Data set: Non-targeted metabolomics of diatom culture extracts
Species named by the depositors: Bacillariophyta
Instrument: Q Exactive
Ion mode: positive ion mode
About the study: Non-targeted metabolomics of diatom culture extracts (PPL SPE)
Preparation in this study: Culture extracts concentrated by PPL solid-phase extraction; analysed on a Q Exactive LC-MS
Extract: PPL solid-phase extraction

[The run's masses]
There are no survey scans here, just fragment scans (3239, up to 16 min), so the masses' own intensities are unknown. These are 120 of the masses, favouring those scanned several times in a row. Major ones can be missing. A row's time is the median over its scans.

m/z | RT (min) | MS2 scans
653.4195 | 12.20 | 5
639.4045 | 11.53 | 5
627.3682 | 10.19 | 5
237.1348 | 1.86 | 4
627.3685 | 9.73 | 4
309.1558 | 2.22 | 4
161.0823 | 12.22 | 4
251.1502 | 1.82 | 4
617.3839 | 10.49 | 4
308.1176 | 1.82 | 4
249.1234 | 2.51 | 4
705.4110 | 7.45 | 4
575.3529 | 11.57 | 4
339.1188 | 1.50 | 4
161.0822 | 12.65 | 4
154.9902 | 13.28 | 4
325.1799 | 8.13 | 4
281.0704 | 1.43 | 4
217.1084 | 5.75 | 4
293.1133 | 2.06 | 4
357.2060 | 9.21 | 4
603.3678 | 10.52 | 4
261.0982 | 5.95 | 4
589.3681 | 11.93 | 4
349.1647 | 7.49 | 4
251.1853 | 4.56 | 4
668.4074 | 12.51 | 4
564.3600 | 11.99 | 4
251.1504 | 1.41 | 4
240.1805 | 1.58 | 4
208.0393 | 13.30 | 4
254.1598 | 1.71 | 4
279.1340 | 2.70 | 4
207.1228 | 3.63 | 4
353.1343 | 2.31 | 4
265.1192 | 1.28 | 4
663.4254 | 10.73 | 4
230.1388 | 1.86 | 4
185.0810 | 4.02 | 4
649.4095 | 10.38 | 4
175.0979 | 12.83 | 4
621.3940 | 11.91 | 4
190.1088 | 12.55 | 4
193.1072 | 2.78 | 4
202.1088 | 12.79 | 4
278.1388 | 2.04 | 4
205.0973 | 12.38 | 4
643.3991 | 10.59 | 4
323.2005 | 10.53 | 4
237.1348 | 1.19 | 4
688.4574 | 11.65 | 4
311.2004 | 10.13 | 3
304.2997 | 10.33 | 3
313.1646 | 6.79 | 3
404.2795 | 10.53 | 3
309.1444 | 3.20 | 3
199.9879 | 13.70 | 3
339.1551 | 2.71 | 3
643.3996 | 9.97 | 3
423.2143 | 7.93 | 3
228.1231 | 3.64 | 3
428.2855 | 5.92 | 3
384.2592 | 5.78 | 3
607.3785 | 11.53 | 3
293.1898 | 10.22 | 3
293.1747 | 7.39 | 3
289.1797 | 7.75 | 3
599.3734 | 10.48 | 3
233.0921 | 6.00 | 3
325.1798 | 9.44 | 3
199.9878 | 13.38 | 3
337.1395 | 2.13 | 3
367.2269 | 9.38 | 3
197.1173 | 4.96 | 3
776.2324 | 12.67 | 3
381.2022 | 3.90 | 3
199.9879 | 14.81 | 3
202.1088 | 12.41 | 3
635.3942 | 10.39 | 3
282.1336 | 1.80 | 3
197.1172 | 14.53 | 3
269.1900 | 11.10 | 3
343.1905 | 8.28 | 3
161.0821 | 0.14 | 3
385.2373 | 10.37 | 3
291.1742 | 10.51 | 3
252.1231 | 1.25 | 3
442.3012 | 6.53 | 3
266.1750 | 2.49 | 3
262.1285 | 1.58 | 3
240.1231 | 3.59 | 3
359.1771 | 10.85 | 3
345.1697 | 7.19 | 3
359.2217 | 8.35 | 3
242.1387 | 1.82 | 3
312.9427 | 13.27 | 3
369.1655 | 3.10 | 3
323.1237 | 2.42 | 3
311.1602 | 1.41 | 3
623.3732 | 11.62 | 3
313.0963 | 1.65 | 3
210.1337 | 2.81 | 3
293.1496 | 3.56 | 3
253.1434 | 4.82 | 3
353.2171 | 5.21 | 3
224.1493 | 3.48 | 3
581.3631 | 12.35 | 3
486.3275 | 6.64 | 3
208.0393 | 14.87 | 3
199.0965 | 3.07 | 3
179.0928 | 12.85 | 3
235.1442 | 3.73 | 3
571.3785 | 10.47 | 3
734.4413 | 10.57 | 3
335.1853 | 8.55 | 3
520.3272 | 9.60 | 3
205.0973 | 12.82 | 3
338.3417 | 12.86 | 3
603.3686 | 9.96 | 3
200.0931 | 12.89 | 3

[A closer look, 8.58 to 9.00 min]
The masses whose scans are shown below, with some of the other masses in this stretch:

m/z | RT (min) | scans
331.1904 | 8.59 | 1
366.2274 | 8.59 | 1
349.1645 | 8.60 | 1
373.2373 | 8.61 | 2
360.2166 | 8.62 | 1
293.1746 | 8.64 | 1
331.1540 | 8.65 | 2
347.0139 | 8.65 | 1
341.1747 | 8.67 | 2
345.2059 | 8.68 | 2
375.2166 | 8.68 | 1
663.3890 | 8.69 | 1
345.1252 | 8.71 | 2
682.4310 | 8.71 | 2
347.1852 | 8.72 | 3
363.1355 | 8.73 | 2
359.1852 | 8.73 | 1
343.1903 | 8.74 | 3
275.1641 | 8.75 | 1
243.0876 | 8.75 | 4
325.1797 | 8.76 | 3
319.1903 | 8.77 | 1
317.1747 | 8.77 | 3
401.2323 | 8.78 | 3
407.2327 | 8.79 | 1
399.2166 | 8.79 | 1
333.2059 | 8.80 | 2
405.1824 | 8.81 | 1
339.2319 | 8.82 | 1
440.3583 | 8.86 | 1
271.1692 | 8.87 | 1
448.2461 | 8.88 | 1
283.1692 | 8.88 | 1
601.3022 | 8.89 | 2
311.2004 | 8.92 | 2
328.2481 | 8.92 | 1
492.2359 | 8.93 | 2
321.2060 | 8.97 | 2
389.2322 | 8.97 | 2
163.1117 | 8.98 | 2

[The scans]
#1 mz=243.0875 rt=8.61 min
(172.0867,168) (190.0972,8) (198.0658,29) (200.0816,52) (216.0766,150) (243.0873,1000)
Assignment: lumichrome, C12H10N4O2, [M+H]+, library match (level 2). SMILES Cc1cc2nc3nc(O)nc(O)c3nc2cc1C.
Assigned peaks: 243.0873 precursor; 216.0766 C11H10N3O2+ (loss of HCN); 200.0816 C11H10N3O+ (loss of HNCO); 198.0658 C11H8N3O+ (loss of CH3NO); 172.0867 C10H10N3+ (loss of C2HNO2)

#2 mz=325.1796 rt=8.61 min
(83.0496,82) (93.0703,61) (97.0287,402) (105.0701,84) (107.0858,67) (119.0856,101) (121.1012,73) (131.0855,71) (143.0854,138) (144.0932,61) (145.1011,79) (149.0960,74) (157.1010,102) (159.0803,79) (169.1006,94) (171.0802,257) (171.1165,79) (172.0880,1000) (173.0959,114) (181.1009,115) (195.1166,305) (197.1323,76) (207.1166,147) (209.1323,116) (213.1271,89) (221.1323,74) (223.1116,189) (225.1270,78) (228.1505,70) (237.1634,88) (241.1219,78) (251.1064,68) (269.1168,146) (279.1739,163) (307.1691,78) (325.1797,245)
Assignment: Composition C21H25O3+; not identified further.
Assigned peaks: 325.1797 precursor; 307.1691 C21H23O2+ (loss of H2O); 279.1739 C20H23O+ (loss of CH2O2); 269.1168 C17H17O3+ (loss of C4H8); 251.1064 C17H15O2+ (loss of C4H10O); 241.1219 C16H17O2+ (loss of C5H8O); 237.1634 C18H21+ (loss of C3H4O3); 225.1270 C16H17O+ (loss of C5H8O2); 223.1116 C16H15O+ (loss of C5H10O2); 221.1323 C17H17+ (loss of C4H8O3); 213.1271 C15H17O+ (loss of C6H8O2); 209.1323 C16H17+ (loss of C5H8O3); 207.1166 C16H15+ (loss of C5H10O3); 197.1323 C15H17+ (loss of C6H8O3); 195.1166 C15H15+ (loss of C6H10O3); 181.1009 C14H13+ (loss of C7H12O3); 173.0959 C12H13O+ (loss of C9H12O2); 172.0880 C12H12O+•; 171.1165 C13H15+ (loss of C8H10O3); 171.0802 C12H11O+ (loss of C9H14O2); 169.1006 C13H13+ (loss of C8H12O3); 159.0803 C11H11O+ (loss of C10H14O2); 157.1010 C12H13+ (loss of C9H12O3); 143.0854 C11H11+ (loss of C10H14O3); 131.0855 C10H11+ (loss of C11H14O3); 119.0856 C9H11+; 107.0858 C8H11+; 105.0701 C8H9+; 97.0287 C5H5O2+; 93.0703 C7H9+; 83.0496 C5H7O+

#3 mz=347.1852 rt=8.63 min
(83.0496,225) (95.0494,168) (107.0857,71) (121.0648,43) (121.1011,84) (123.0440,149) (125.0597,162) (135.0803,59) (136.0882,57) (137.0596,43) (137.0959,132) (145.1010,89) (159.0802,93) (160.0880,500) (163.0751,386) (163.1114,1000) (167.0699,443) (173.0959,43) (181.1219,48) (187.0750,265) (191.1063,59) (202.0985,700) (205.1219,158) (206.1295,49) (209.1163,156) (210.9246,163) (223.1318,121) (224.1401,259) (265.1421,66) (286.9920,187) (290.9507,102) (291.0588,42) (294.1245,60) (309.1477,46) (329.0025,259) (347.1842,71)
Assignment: Composition C20H27O5+; not identified further.
Assigned peaks: 347.1842 precursor; 224.1401 C13H20O3+•; 209.1163 C12H17O3+ (loss of C8H10O2); 205.1219 C13H17O2+ (loss of C7H10O3); 202.0985 C13H14O2+•; 191.1063 C12H15O2+ (loss of C8H12O3); 187.0750 C12H11O2+ (loss of C8H16O3); 181.1219 C11H17O2+ (loss of C9H10O3); 173.0959 C12H13O+ (loss of C8H14O4); 167.0699 C9H11O3+ (loss of C11H16O2); 163.1114 C11H15O+ (loss of C9H12O4); 163.0751 C10H11O2+ (loss of C10H16O3); 160.0880 C11H12O+•; 159.0802 C11H11O+ (loss of C9H16O4); 137.0959 C9H13O+; 137.0596 C8H9O2+; 125.0597 C7H9O2+; 123.0440 C7H7O2+; 121.0648 C8H9O+; 107.0857 C8H11+; 95.0494 C6H7O+; 83.0496 C5H7O+

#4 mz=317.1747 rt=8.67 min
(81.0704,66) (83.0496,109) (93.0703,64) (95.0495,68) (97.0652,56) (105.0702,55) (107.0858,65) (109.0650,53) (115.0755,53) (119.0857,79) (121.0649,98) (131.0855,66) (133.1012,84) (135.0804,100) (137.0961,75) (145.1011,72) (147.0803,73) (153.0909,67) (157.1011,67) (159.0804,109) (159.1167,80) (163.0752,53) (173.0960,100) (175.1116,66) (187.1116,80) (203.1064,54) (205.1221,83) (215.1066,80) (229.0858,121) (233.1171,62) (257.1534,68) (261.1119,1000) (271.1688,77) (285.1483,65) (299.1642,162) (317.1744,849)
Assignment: Composition C19H25O4+; not identified further.
Assigned peaks: 317.1744 precursor; 299.1642 C19H23O3+ (loss of H2O); 285.1483 C18H21O3+ (loss of CH4O); 271.1688 C18H23O2+ (loss of CH2O2); 261.1119 C15H17O4+ (loss of C4H8); 257.1534 C17H21O2+ (loss of C2H4O2); 233.1171 C14H17O3+ (loss of C5H8O); 229.0858 C14H13O3+ (loss of C5H12O); 215.1066 C14H15O2+ (loss of C5H10O2); 205.1221 C13H17O2+ (loss of C6H8O2); 203.1064 C13H15O2+ (loss of C6H10O2); 187.1116 C13H15O+ (loss of C6H10O3); 175.1116 C12H15O+ (loss of C7H10O3); 173.0960 C12H13O+ (loss of C7H12O3); 163.0752 C10H11O2+ (loss of C9H14O2); 159.1167 C12H15+ (loss of C7H10O4); 159.0804 C11H11O+ (loss of C8H14O3); 157.1011 C12H13+ (loss of C7H12O4); 153.0909 C9H13O2+ (loss of C10H12O2); 147.0803 C10H11O+ (loss of C9H14O3); 137.0961 C9H13O+ (loss of C10H12O3); 131.0855 C10H11+ (loss of C9H14O4); 121.0649 C8H9O+ (loss of C11H16O3); 119.0857 C9H11+ (loss of C10H14O4); 115.0755 C6H11O2+; 109.0650 C7H9O+; 107.0858 C8H11+; 105.0702 C8H9+; 97.0652 C6H9O+; 95.0495 C6H7O+; 93.0703 C7H9+; 83.0496 C5H7O+; 81.0704 C6H9+

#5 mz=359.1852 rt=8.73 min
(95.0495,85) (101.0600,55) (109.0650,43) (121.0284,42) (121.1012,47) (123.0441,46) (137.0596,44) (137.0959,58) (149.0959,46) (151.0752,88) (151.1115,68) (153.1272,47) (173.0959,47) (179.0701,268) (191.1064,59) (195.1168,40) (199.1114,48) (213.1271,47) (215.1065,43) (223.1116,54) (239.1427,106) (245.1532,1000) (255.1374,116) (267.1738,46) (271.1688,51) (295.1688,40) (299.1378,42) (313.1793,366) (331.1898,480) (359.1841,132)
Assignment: Composition C21H27O5+; not identified further.
Assigned peaks: 359.1841 precursor; 331.1898 C20H27O4+ (loss of CO); 313.1793 C20H25O3+ (loss of CH2O2); 295.1688 C20H23O2+ (loss of CH2O2 + H2O); 271.1688 C18H23O2+ (loss of C3H4O3); 267.1738 C19H23O+ (loss of C2H4O4); 255.1374 C17H19O2+ (loss of C4H8O3); 245.1532 C16H21O2+ (loss of C5H6O3); 239.1427 C17H19O+ (loss of C4H8O4); 223.1116 C16H15O+ (loss of C5H12O4); 215.1065 C14H15O2+ (loss of C7H12O3); 213.1271 C15H17O+ (loss of C6H10O4); 199.1114 C14H15O+ (loss of C7H12O4); 195.1168 C15H15+ (loss of C6H12O5); 191.1064 C12H15O2+ (loss of C9H12O3); 179.0701 C10H11O3+ (loss of C11H16O2); 173.0959 C12H13O+ (loss of C9H14O4); 153.1272 C10H17O+; 151.1115 C10H15O+; 151.0752 C9H11O2+; 137.0959 C9H13O+; 137.0596 C8H9O2+; 123.0441 C7H7O2+; 121.0284 C7H5O2+; 109.0650 C7H9O+; 101.0600 C5H9O2+; 95.0495 C6H7O+

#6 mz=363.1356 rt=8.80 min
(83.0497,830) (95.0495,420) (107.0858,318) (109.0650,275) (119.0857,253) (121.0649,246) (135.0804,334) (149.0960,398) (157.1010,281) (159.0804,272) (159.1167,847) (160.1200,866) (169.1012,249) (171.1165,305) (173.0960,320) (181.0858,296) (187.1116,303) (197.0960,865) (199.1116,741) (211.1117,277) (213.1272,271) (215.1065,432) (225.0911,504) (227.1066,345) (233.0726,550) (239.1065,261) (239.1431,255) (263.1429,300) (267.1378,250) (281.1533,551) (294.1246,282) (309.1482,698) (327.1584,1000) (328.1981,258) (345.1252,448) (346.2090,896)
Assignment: Tentative composition C21H24KO3+. This ion alone may not settle the call.
Assigned peaks: 345.1252 C21H22KO2+ (loss of H2O); 309.1482 C20H21O3+ (loss of CH3K); 281.1533 C19H21O2+ (loss of C2H3KO); 267.1378 C18H19O2+ (loss of C3H5KO); 263.1429 C19H19O+ (loss of C2H5KO2); 239.1431 C17H19O+ (loss of C4H5KO2); 239.1065 C16H15O2+ (loss of C5H9KO); 233.0726 C15H14K+ (loss of C6H10O3); 227.1066 C15H15O2+ (loss of C6H9KO); 225.0911 C15H13O2+ (loss of C6H11KO); 215.1065 C14H15O2+ (loss of C7H9KO); 213.1272 C15H17O+ (loss of C6H7KO2); 211.1117 C15H15O+ (loss of C6H9KO2); 199.1116 C14H15O+ (loss of C7H9KO2); 197.0960 C14H13O+ (loss of C7H11KO2); 187.1116 C13H15O+ (loss of C8H9KO2); 181.0858 C10H13O3+ (loss of C11H11K); 173.0960 C12H13O+ (loss of C9H11KO2); 171.1165 C13H15+ (loss of C8H9KO3); 169.1012 C13H13+ (loss of C8H11KO3); 159.1167 C12H15+; 159.0804 C11H11O+; 157.1010 C12H13+; 121.0649 C8H9O+; 119.0857 C9H11+; 109.0650 C7H9O+; 107.0858 C8H11+; 95.0495 C6H7O+; 83.0497 C5H7O+

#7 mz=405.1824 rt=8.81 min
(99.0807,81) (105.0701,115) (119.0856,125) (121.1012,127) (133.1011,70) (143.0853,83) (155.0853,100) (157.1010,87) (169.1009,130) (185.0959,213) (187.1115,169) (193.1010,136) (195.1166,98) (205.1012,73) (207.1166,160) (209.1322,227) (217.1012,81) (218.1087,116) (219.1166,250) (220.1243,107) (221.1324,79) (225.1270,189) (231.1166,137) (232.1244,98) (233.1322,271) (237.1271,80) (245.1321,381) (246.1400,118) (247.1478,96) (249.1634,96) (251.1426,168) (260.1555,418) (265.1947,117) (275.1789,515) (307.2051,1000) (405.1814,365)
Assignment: Reads as calcium adduct ion (CaC17H34N2O4Cl+).

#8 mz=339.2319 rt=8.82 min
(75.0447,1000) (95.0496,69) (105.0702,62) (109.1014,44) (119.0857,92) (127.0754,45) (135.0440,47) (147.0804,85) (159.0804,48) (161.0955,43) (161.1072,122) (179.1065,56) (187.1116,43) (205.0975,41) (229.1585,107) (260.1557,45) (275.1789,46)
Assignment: Fragments with one fitting formula: 161.1072 C10H13N2+, 119.0857 C9H11+, 105.0702 C8H9+, 95.0496 C6H7O+.

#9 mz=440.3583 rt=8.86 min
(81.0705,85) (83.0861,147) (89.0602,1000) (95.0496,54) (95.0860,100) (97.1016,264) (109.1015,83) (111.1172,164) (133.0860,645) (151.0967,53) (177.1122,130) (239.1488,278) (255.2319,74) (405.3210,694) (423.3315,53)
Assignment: Ion C22H50NO7+, likely [M+NH4]+ of C22H46O7; structure open.
Assigned peaks: 423.3315 C22H47O7+ (loss of NH3); 405.3210 C22H45O6+ (loss of H2O + NH3); 239.1488 C10H23O6+; 177.1122 C8H17O4+; 151.0967 C6H15O4+; 111.1172 C8H15+; 109.1015 C8H13+; 97.1016 C7H13+; 95.0860 C7H11+; 95.0496 C6H7O+; 89.0602 C4H9O2+; 83.0861 C6H11+; 81.0705 C6H9+

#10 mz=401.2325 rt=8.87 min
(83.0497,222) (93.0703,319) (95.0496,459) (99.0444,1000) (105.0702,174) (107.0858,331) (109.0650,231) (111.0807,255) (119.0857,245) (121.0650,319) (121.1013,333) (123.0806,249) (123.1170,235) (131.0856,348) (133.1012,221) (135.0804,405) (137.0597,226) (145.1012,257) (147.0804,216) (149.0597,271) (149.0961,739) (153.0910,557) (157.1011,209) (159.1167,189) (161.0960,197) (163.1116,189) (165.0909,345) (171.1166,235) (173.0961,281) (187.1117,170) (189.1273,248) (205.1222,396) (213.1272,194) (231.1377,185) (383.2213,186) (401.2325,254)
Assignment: Composition C24H33O5+; not identified further.
Assigned peaks: 401.2325 precursor; 383.2213 C24H31O4+ (loss of H2O); 231.1377 C15H19O2+ (loss of C9H14O3); 213.1272 C15H17O+ (loss of C9H16O4); 205.1222 C13H17O2+ (loss of C11H16O3); 189.1273 C13H17O+; 187.1117 C13H15O+; 173.0961 C12H13O+; 171.1166 C13H15+; 165.0909 C10H13O2+; 163.1116 C11H15O+; 161.0960 C11H13O+; 159.1167 C12H15+; 157.1011 C12H13+; 153.0910 C9H13O2+; 149.0597 C9H9O2+; 147.0804 C10H11O+; 137.0597 C8H9O2+; 131.0856 C10H11+; 123.1170 C9H15+; 121.0650 C8H9O+; 119.0857 C9H11+; 111.0807 C7H11O+; 109.0650 C7H9O+; 107.0858 C8H11+; 105.0702 C8H9+; 99.0444 C5H7O2+; 95.0496 C6H7O+; 93.0703 C7H9+; 83.0497 C5H7O+

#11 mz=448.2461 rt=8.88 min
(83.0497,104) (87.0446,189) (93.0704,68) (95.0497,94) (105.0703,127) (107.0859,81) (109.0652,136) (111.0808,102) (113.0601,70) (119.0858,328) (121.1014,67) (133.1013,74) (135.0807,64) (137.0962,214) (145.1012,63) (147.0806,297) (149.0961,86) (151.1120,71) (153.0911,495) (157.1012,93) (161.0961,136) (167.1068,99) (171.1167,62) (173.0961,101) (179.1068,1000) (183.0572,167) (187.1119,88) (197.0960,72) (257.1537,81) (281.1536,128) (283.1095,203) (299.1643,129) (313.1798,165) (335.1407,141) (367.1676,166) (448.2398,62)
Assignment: Fragments with one fitting formula: 171.1167 C13H15+, 167.1068 C10H15O2+, 157.1012 C12H13+, 153.0911 C9H13O2+, 151.1120 C10H15O+, 137.0962 C9H13O+, 119.0858 C9H11+, 113.0601 C6H9O2+, 111.0808 C7H11O+, 109.0652 C7H9O+, 107.0859 C8H11+, 105.0703 C8H9+. Formula candidates: C21H39NO7P+ 0.22.

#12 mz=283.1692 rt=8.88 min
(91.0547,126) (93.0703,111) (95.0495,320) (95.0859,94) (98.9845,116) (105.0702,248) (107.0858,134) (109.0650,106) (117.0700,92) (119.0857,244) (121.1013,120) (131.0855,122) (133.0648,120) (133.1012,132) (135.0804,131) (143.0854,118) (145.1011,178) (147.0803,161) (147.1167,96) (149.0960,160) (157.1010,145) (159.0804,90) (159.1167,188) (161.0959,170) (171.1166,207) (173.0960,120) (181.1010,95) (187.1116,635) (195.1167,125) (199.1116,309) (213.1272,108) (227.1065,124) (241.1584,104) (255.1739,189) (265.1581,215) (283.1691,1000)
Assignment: Composition C19H23O2+; not identified further.
Assigned peaks: 283.1691 precursor; 265.1581 C19H21O+ (loss of H2O); 255.1739 C18H23O+ (loss of CO); 241.1584 C17H21O+ (loss of C2H2O); 227.1065 C15H15O2+ (loss of C4H8); 213.1272 C15H17O+ (loss of C4H6O); 199.1116 C14H15O+ (loss of C5H8O); 195.1167 C15H15+ (loss of C4H8O2); 187.1116 C13H15O+ (loss of C6H8O); 181.1010 C14H13+ (loss of C5H10O2); 173.0960 C12H13O+ (loss of C7H10O); 171.1166 C13H15+ (loss of C6H8O2); 161.0959 C11H13O+ (loss of C8H10O); 159.1167 C12H15+ (loss of C7H8O2); 159.0804 C11H11O+ (loss of C8H12O); 157.1010 C12H13+ (loss of C7H10O2); 147.1167 C11H15+ (loss of C8H8O2); 147.0803 C10H11O+ (loss of C9H12O); 143.0854 C11H11+ (loss of C8H12O2); 133.0648 C9H9O+ (loss of C10H14O); 131.0855 C10H11+ (loss of C9H12O2); 119.0857 C9H11+ (loss of C10H12O2); 117.0700 C9H9+ (loss of C10H14O2); 109.0650 C7H9O+ (loss of C12H14O); 107.0858 C8H11+ (loss of C11H12O2); 105.0702 C8H9+ (loss of C11H14O2); 95.0859 C7H11+ (loss of C12H12O2); 95.0495 C6H7O+ (loss of C13H16O); 93.0703 C7H9+ (loss of C12H14O2); 91.0547 C7H7+ (loss of C12H16O2)

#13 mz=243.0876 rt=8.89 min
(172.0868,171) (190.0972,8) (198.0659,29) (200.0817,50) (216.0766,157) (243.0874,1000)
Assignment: lumichrome, C12H10N4O2, [M+H]+, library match (level 2). SMILES Cc1cc2nc3nc(O)nc(O)c3nc2cc1C.
Assigned peaks: 243.0874 precursor; 216.0766 C11H10N3O2+ (loss of HCN); 200.0817 C11H10N3O+ (loss of HNCO); 198.0659 C11H8N3O+ (loss of CH3NO); 172.0868 C10H10N3+ (loss of C2HNO2)

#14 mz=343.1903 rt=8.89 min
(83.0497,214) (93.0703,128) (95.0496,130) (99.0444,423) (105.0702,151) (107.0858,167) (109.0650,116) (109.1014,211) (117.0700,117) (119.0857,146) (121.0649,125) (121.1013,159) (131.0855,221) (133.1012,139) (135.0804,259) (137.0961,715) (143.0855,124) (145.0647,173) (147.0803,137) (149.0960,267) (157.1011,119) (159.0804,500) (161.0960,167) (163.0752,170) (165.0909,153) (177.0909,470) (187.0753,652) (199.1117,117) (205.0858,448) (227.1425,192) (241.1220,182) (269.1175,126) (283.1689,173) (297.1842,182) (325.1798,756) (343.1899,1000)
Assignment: Composition C21H27O4+; not identified further.
Assigned peaks: 343.1899 precursor; 325.1798 C21H25O3+ (loss of H2O); 297.1842 C20H25O2+ (loss of CH2O2); 283.1689 C19H23O2+ (loss of C2H4O2); 269.1175 C17H17O3+ (loss of C4H10O); 241.1220 C16H17O2+ (loss of C5H10O2); 227.1425 C16H19O+ (loss of C5H8O3); 205.0858 C12H13O3+ (loss of C9H14O); 199.1117 C14H15O+ (loss of C7H12O3); 187.0753 C12H11O2+ (loss of C9H16O2); 177.0909 C11H13O2+ (loss of C10H14O2); 165.0909 C10H13O2+ (loss of C11H14O2); 163.0752 C10H11O2+ (loss of C11H16O2); 161.0960 C11H13O+ (loss of C10H14O3); 159.0804 C11H11O+ (loss of C10H16O3); 157.1011 C12H13+ (loss of C9H14O4); 147.0803 C10H11O+ (loss of C11H16O3); 145.0647 C10H9O+ (loss of C11H18O3); 143.0855 C11H11+; 137.0961 C9H13O+; 131.0855 C10H11+; 121.0649 C8H9O+; 119.0857 C9H11+; 117.0700 C9H9+; 109.1014 C8H13+; 109.0650 C7H9O+; 107.0858 C8H11+; 105.0702 C8H9+; 99.0444 C5H7O2+; 95.0496 C6H7O+; 93.0703 C7H9+; 83.0497 C5H7O+

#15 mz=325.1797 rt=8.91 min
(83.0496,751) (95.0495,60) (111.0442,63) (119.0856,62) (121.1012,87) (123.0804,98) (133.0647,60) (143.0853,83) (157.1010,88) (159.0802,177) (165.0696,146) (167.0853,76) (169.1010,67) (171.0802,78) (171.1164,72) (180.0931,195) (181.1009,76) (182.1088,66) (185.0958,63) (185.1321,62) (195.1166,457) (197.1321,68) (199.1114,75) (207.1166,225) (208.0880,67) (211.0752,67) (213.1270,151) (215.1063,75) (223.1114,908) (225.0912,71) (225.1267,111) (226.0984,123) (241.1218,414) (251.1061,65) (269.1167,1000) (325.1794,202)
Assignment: Composition C21H25O3+; not identified further.
Assigned peaks: 325.1794 precursor; 269.1167 C17H17O3+ (loss of C4H8); 251.1061 C17H15O2+ (loss of C4H10O); 241.1218 C16H17O2+ (loss of C5H8O); 226.0984 C15H14O2+•; 225.1267 C16H17O+ (loss of C5H8O2); 225.0912 C15H13O2+ (loss of C6H12O); 223.1114 C16H15O+ (loss of C5H10O2); 215.1063 C14H15O2+ (loss of C7H10O); 213.1270 C15H17O+ (loss of C6H8O2); 211.0752 C14H11O2+ (loss of C7H14O); 207.1166 C16H15+ (loss of C5H10O3); 199.1114 C14H15O+ (loss of C7H10O2); 197.1321 C15H17+ (loss of C6H8O3); 195.1166 C15H15+ (loss of C6H10O3); 185.1321 C14H17+ (loss of C7H8O3); 185.0958 C13H13O+ (loss of C8H12O2); 181.1009 C14H13+ (loss of C7H12O3); 180.0931 C14H12+•; 171.1164 C13H15+ (loss of C8H10O3); 171.0802 C12H11O+ (loss of C9H14O2); 169.1010 C13H13+ (loss of C8H12O3); 167.0853 C13H11+ (loss of C8H14O3); 165.0696 C13H9+ (loss of C8H16O3); 159.0802 C11H11O+ (loss of C10H14O2); 157.1010 C12H13+ (loss of C9H12O3); 143.0853 C11H11+ (loss of C10H14O3); 133.0647 C9H9O+ (loss of C12H16O2); 119.0856 C9H11+; 111.0442 C6H7O2+; 95.0495 C6H7O+; 83.0496 C5H7O+

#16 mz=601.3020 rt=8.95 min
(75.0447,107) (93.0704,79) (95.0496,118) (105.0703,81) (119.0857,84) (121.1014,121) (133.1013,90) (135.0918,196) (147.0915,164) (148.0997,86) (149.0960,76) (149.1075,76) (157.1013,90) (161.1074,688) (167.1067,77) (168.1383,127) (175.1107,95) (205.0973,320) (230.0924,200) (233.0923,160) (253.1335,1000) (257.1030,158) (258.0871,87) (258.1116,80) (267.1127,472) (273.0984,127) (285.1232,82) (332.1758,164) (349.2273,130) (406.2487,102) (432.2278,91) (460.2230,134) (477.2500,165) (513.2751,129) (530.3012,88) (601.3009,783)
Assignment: Fragments with one fitting formula: 168.1383 C10H18NO+, 167.1067 C10H15O2+, 161.1074 C10H13N2+, 157.1013 C12H13+, 147.0915 C9H11N2+, 119.0857 C9H11+, 105.0703 C8H9+, 95.0496 C6H7O+. Formula candidates: C34H41N4O6+ 0.15.

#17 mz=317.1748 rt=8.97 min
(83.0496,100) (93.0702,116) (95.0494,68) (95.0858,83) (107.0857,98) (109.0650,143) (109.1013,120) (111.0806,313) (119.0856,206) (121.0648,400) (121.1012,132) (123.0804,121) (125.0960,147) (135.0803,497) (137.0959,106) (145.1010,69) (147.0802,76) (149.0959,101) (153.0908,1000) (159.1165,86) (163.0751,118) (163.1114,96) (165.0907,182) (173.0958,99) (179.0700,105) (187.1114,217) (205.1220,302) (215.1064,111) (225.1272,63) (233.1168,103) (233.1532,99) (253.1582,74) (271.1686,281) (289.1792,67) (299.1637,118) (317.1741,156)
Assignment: Composition C19H25O4+; not identified further.
Assigned peaks: 317.1741 precursor; 299.1637 C19H23O3+ (loss of H2O); 289.1792 C18H25O3+ (loss of CO); 271.1686 C18H23O2+ (loss of CH2O2); 253.1582 C18H21O+ (loss of CH2O2 + H2O); 233.1532 C15H21O2+ (loss of C4H4O2); 233.1168 C14H17O3+ (loss of C5H8O); 225.1272 C16H17O+ (loss of C3H8O3); 215.1064 C14H15O2+ (loss of C5H10O2); 205.1220 C13H17O2+ (loss of C6H8O2); 187.1114 C13H15O+ (loss of C6H10O3); 179.0700 C10H11O3+ (loss of C9H14O); 173.0958 C12H13O+ (loss of C7H12O3); 165.0907 C10H13O2+ (loss of C9H12O2); 163.1114 C11H15O+ (loss of C8H10O3); 163.0751 C10H11O2+ (loss of C9H14O2); 159.1165 C12H15+ (loss of C7H10O4); 153.0908 C9H13O2+ (loss of C10H12O2); 147.0802 C10H11O+ (loss of C9H14O3); 137.0959 C9H13O+ (loss of C10H12O3); 125.0960 C8H13O+ (loss of C11H12O3); 121.0648 C8H9O+ (loss of C11H16O3); 119.0856 C9H11+ (loss of C10H14O4); 111.0806 C7H11O+; 109.1013 C8H13+; 109.0650 C7H9O+; 107.0857 C8H11+; 95.0858 C7H11+; 95.0494 C6H7O+; 93.0702 C7H9+; 83.0496 C5H7O+

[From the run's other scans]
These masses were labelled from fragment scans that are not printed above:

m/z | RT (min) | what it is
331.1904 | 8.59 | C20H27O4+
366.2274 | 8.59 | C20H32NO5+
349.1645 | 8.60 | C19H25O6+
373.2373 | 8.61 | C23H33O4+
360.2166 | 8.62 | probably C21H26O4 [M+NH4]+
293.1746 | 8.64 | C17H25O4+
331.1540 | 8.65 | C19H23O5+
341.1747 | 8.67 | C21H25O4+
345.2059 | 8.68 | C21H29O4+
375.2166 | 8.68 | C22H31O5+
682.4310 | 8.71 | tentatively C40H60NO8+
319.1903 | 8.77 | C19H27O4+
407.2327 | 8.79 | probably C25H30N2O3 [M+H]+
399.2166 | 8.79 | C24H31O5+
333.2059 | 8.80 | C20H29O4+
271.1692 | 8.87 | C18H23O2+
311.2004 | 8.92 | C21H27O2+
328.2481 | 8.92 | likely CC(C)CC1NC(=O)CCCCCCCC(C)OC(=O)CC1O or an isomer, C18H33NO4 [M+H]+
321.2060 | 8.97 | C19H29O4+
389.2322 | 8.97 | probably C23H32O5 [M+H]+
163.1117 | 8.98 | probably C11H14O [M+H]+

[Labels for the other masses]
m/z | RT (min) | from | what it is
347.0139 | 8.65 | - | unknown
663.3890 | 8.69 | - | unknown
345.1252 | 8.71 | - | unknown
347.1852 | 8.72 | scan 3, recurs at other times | C20H27O5+ (perhaps background, or a peak's tail)
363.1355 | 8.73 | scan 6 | tentatively C21H24KO3+
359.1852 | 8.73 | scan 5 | C21H27O5+
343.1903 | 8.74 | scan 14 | C21H27O4+
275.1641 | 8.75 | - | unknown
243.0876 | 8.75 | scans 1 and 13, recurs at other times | putatively lumichrome, C12H10N4O2 [M+H]+ (perhaps background, or a peak's tail)
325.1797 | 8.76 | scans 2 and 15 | C21H25O3+
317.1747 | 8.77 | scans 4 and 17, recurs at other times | C19H25O4+ (perhaps background, or a peak's tail)
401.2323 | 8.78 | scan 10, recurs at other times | C24H33O5+ (perhaps background, or a peak's tail)
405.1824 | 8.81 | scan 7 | probably a calcium adduct ion
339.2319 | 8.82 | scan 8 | unknown
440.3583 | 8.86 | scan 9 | probably C22H46O7 [M+NH4]+
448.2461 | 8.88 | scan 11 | unknown
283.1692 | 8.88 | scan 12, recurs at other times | C19H23O2+ (perhaps background, or a peak's tail)
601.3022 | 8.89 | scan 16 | unknown
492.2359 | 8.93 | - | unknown